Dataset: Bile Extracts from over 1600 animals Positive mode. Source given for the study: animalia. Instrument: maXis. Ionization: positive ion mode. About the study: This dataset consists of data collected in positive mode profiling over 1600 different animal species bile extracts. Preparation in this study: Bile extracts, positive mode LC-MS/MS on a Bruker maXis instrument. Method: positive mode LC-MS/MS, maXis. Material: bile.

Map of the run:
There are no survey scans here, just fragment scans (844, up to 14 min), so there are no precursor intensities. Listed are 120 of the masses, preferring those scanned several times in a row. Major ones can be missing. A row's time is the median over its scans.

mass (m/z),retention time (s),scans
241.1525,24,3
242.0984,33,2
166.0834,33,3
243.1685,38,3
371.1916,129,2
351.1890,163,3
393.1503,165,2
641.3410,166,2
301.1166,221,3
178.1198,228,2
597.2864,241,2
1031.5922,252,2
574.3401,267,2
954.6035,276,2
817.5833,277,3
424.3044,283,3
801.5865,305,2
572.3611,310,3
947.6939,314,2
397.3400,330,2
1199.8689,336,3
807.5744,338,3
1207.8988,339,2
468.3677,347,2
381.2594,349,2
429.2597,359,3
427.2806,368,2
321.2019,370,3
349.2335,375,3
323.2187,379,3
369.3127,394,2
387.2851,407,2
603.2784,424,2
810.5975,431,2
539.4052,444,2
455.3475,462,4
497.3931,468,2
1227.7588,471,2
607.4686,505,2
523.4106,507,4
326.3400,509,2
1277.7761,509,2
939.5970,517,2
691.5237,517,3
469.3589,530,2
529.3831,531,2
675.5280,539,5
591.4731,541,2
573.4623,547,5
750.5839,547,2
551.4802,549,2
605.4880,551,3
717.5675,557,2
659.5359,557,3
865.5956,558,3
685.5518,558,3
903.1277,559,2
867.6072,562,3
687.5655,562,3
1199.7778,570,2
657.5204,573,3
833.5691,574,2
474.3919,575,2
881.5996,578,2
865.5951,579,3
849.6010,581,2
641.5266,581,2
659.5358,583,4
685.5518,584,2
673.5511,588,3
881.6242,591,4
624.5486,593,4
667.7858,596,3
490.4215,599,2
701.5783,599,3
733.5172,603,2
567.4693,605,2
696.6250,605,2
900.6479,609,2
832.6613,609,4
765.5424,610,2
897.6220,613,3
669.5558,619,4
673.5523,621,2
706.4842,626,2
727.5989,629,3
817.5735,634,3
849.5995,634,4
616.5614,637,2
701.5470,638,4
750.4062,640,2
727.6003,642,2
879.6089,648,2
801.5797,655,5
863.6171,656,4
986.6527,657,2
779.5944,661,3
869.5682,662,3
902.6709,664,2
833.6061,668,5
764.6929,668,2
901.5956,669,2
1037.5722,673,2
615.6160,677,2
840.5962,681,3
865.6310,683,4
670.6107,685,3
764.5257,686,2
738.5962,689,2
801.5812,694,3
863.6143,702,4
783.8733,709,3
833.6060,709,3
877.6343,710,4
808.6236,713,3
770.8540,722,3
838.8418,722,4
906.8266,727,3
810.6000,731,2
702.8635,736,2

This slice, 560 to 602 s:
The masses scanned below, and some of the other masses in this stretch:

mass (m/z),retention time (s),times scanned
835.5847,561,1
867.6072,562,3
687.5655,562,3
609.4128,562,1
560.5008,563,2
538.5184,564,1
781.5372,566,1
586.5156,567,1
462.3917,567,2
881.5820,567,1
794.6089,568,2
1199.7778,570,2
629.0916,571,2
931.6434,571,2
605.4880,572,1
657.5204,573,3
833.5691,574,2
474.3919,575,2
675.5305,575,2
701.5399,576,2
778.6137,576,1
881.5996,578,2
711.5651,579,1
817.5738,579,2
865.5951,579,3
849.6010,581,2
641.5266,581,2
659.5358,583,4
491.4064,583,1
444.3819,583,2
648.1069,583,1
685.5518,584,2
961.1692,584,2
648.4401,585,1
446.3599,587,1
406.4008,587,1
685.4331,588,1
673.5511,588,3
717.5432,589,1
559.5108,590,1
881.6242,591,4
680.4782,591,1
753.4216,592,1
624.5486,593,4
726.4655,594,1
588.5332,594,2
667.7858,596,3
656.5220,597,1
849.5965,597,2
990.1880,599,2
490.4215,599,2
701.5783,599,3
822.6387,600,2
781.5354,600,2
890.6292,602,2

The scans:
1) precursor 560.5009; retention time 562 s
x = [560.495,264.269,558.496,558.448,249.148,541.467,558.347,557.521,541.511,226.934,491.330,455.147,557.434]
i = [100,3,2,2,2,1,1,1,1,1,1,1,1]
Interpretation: The ion is C34H67NNaO3+. This ion alone may not settle the call.

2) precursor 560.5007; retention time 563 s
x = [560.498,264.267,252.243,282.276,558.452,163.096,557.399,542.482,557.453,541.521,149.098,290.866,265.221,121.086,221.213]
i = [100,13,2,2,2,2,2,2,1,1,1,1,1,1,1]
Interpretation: Probably Cer 34:1;O2, C34H67NO3, as [M+Na]+. This ion alone may not settle the call. (p = 0.73).
Annotated peaks:
121.086: C5H13O3+
264.267: C18H34N+
282.276: C18H36NO+
542.482: C34H65NNaO2+
560.498: C34H67NNaO3+ (precursor)

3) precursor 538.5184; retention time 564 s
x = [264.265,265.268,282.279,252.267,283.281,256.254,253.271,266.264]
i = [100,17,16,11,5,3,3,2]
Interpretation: Appears at about the same time as scan 2, and together they fit one molecule, C34H67NO3, as [M+Na]+ there and [M+H]+ here. Level 3: Cer 18:1;O2/16:0 | C34H67NO3 | [M+H]+.
Annotated peaks:
252.267: C17H34N+
264.265: C18H34N+

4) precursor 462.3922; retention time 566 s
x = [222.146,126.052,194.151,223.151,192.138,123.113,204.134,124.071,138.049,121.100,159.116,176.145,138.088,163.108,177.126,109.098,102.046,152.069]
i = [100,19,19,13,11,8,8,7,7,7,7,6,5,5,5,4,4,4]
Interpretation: Small ions: 159.116 C12H15+, 121.100 C9H13+. No formula scored well. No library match.

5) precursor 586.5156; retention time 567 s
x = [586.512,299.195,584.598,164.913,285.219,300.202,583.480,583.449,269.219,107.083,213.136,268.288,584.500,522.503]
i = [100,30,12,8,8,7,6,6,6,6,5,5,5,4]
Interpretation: Tentatively the lipid Cer 36:2;O2 (C36H69NO3, [M+Na]+). This ion alone may not settle the call. (p = 0.90).
Annotated peaks:
285.219: C20H29O+
586.512: C36H69NNaO3+ (precursor)

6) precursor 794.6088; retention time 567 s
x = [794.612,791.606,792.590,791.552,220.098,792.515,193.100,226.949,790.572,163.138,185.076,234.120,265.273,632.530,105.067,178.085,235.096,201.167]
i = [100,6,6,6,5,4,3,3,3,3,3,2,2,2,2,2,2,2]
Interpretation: Tentative composition C44H85NNaO9+. This ion alone may not settle the call.

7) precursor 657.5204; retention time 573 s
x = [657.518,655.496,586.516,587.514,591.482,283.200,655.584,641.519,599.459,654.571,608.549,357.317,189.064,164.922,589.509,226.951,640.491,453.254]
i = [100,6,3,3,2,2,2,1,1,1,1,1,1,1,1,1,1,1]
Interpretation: Losses from the precursor: NH3 to 640.491. Candidate ion formulas, none certain: C40H69N2O5+, score 0.37. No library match.

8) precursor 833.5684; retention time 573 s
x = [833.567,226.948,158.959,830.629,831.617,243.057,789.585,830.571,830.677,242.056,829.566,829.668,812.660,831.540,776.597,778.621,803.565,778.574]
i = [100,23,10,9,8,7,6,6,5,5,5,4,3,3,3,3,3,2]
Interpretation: No formula scored well. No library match.

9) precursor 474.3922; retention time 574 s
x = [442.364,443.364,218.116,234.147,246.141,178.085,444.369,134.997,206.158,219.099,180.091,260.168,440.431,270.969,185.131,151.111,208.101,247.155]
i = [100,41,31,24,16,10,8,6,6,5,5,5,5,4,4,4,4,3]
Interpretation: Likely formula C30H51NO3 ([M+H]+, ion C30H52NO3+). (p = 0.76).
Annotated peaks:
178.085: C10H12NO2+
218.116: C13H16NO2+
219.099: C13H15O3+
234.147: C14H20NO2+
442.364: C29H48NO2+

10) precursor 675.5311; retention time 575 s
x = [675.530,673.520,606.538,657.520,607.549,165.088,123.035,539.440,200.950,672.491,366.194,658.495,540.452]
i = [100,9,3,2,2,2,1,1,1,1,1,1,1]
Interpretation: Reads as inorganic or metal-containing ion. (p = 0.80)

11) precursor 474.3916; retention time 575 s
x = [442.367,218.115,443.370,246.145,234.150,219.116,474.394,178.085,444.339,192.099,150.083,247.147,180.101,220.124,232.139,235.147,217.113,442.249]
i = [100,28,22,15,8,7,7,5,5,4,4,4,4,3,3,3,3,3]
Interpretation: Likely formula C30H51NO3 ([M+H]+, ion C30H52NO3+). (p = 0.75).
Annotated peaks:
178.085: C10H12NO2+
192.099: C11H14NO2+
218.115: C13H16NO2+
246.145: C15H20NO2+
442.367: C29H48NO2+
474.394: C30H52NO3+ (precursor)

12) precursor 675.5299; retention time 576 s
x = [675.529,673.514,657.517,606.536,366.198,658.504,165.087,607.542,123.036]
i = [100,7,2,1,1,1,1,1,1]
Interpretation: Reads as inorganic or metal-containing ion. (p = 0.80)

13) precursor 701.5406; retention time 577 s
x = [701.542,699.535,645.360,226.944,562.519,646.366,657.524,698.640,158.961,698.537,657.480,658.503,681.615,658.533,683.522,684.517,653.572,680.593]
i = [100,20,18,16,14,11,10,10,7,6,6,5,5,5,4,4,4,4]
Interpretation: Losses from the precursor: H2O to 683.522, HNCO to 658.533. No formula scored well. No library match.

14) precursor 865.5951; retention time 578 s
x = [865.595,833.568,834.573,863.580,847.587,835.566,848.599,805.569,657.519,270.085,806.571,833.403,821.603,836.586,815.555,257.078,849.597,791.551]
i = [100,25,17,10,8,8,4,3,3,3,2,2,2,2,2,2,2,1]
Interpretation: Losses from the precursor: CH4O to 833.568, C2H4O2 to 805.569. No formula scored well. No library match.

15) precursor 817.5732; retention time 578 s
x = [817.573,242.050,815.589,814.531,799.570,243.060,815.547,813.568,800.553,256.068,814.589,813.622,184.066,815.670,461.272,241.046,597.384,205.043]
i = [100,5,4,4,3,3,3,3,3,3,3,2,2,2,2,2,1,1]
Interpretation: No formula scored well. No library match.

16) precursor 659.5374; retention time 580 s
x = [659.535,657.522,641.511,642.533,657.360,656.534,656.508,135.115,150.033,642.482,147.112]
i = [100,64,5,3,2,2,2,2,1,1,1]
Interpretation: Tentative composition C40H76KO4+. This ion alone may not settle the call.

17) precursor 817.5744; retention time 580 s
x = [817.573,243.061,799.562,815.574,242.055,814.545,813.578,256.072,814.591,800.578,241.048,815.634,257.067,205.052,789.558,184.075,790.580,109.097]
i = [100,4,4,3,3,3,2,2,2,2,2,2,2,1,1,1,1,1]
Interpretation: Losses from the precursor: H2O to 799.562. No formula scored well. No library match.

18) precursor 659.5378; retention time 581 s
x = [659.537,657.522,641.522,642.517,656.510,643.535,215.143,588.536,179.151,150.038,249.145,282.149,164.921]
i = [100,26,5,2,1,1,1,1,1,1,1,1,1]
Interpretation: Tentative composition C40H76KO4+. This ion alone may not settle the call.

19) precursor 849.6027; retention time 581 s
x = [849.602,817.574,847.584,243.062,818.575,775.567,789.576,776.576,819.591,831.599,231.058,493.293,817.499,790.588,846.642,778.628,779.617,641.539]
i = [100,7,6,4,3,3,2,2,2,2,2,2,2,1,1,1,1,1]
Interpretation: Losses from the precursor: CH2O to 819.591, CH4O to 817.574, C2H4O2 to 789.576. No formula scored well. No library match.

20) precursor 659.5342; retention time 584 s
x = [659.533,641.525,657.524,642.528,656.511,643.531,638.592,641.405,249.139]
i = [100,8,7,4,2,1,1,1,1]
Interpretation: Reads as inorganic or metal-containing ion. (p = 0.80)

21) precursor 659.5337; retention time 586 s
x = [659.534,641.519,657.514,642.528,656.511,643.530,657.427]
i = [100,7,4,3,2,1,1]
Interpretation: Reads as inorganic or metal-containing ion. (p = 0.80)

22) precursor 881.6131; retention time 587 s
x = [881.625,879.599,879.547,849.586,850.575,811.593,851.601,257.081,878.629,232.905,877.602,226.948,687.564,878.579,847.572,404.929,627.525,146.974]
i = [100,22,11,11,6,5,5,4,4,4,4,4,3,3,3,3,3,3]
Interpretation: Losses from the precursor: CH2O to 851.601, CH4O to 849.586. No formula scored well. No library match.

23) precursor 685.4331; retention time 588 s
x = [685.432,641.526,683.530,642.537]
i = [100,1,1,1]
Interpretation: Tentative composition C42H63NaO4P+. This ion alone may not settle the call.

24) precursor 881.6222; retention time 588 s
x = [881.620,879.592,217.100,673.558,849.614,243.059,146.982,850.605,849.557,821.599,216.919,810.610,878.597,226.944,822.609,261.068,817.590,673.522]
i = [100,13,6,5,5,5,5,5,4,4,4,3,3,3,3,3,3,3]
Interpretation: Losses from the precursor: C2H4O2 to 821.599. No formula scored well. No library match.

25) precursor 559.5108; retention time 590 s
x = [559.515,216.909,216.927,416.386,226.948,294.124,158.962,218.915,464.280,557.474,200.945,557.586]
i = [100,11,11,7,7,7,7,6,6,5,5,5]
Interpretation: Reads as inorganic or metal-containing ion. This scan alone may not settle the call. (p = 0.69)

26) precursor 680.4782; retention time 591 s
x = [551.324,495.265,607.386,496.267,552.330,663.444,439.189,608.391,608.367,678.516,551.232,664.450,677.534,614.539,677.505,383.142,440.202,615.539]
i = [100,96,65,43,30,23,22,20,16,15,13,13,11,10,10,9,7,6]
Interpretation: Likely Tris(2,4-di-tert-butylphenyl)phosphate, CC(C)(C)c1ccc(OP(=O)(Oc2ccc(C(C)(C)C)cc2C(C)(C)C)Oc2ccc(C(C)(C)C)cc2C(C)(C)C)c(C(C)(C)C)c1 (C42H63O4P, [M+NH4]+). (p = 0.77).
Candidates for C42H63O4P [M+NH4]+, with the chance of each:
Tris(2,4-di-tert-butylphenyl)phosphate, CC(C)(C)c1ccc(OP(=O)(Oc2ccc(C(C)(C)C)cc2C(C)(C)C)Oc2ccc(C(C)(C)C)cc2C(C)(C)C)c(C(C)(C)C)c1, p=0.77
other, p=0.23
Annotated peaks:
495.265: C30H40O4P+
551.324: C34H48O4P+
607.386: C38H56O4P+
663.444: C42H64O4P+

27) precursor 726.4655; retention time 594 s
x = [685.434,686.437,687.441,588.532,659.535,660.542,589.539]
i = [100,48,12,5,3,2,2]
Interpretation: Tentative composition C32H74NO12P2+. This ion alone may not settle the call.

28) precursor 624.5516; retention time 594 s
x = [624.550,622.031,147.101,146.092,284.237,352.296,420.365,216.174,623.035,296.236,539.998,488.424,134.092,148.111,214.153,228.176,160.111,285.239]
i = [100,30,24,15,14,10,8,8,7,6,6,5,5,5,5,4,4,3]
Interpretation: Small ions: 160.111 C11H14N+, 148.111 C10H14N+. No formula scored well. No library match.

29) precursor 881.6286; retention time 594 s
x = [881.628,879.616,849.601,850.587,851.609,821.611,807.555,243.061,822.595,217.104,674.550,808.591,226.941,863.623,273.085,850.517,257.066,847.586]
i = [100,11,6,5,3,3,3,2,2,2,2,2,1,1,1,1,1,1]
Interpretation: Losses from the precursor: CH2O to 851.609, CH4O to 849.601. No formula scored well. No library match.

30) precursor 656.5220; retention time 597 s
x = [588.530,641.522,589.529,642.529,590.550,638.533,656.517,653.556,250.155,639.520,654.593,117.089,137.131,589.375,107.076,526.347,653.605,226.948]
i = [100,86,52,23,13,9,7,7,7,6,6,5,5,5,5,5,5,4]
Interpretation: Reads as inorganic or metal-containing ion. This scan alone may not settle the call. (p = 0.78)

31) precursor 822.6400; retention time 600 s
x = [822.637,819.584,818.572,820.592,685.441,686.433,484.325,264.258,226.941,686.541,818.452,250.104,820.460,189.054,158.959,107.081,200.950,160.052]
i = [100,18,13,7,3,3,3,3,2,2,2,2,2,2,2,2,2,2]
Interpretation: Tentative composition C46H89NNaO9+. This scan alone may not settle the call.

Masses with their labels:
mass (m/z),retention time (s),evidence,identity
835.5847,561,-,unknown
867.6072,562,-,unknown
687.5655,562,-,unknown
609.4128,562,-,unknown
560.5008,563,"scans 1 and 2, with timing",probably [M+Na]+ of the molecule that gives 538.5184 (Cer 18:1;O2/16:0)
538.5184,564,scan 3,"Cer 18:1;O2/16:0, C34H67NO3 [M+H]+"
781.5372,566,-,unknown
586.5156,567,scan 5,"tentatively Cer 36:2;O2, C36H69NO3 [M+Na]+"
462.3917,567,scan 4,unknown
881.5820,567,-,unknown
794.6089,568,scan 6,tentatively C44H85NNaO9+
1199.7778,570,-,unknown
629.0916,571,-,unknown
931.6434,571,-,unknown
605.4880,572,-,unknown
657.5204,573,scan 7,unknown
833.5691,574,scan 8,unknown
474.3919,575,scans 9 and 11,probably C30H51NO3 [M+H]+
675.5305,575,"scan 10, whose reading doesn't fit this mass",unknown
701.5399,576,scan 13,unknown
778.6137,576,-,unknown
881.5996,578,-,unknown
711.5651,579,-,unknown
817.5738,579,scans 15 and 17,unknown
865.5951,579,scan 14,unknown
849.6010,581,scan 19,unknown
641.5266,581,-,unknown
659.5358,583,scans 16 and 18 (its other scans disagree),tentatively C40H76KO4+
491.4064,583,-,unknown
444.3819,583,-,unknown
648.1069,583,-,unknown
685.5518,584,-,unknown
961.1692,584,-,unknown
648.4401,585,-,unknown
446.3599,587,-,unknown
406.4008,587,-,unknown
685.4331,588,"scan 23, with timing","probably [M+Na]+ of the molecule that gives 680.4782 (likely Tris(2,4-di-tert-butylphenyl)phosphate), usually a lab contaminant"
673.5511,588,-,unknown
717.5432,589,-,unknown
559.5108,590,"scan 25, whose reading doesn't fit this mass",unknown
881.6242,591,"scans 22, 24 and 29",unknown
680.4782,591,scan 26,"likely Tris(2,4-di-tert-butylphenyl)phosphate, C42H63O4P [M+NH4]+, usually a lab contaminant"
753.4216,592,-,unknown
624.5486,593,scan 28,unknown
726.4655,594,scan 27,tentatively C32H74NO12P2+
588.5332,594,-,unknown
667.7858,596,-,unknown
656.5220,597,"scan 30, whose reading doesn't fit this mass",unknown
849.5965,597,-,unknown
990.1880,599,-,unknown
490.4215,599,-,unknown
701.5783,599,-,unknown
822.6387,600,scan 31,tentatively C46H89NNaO9+
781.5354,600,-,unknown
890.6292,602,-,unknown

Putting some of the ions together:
- At 564 s, 2 masses probably come from one molecule, Cer 18:1;O2/16:0 (C34H67NO3): 538.5184 [M+H]+ and 560.5008 [M+Na]+.
- At 591 s, 2 masses probably come from one molecule, likely Tris(2,4-di-tert-butylphenyl)phosphate (C42H63O4P), usually a lab contaminant: 680.4782 [M+NH4]+ and 685.4331 [M+Na]+.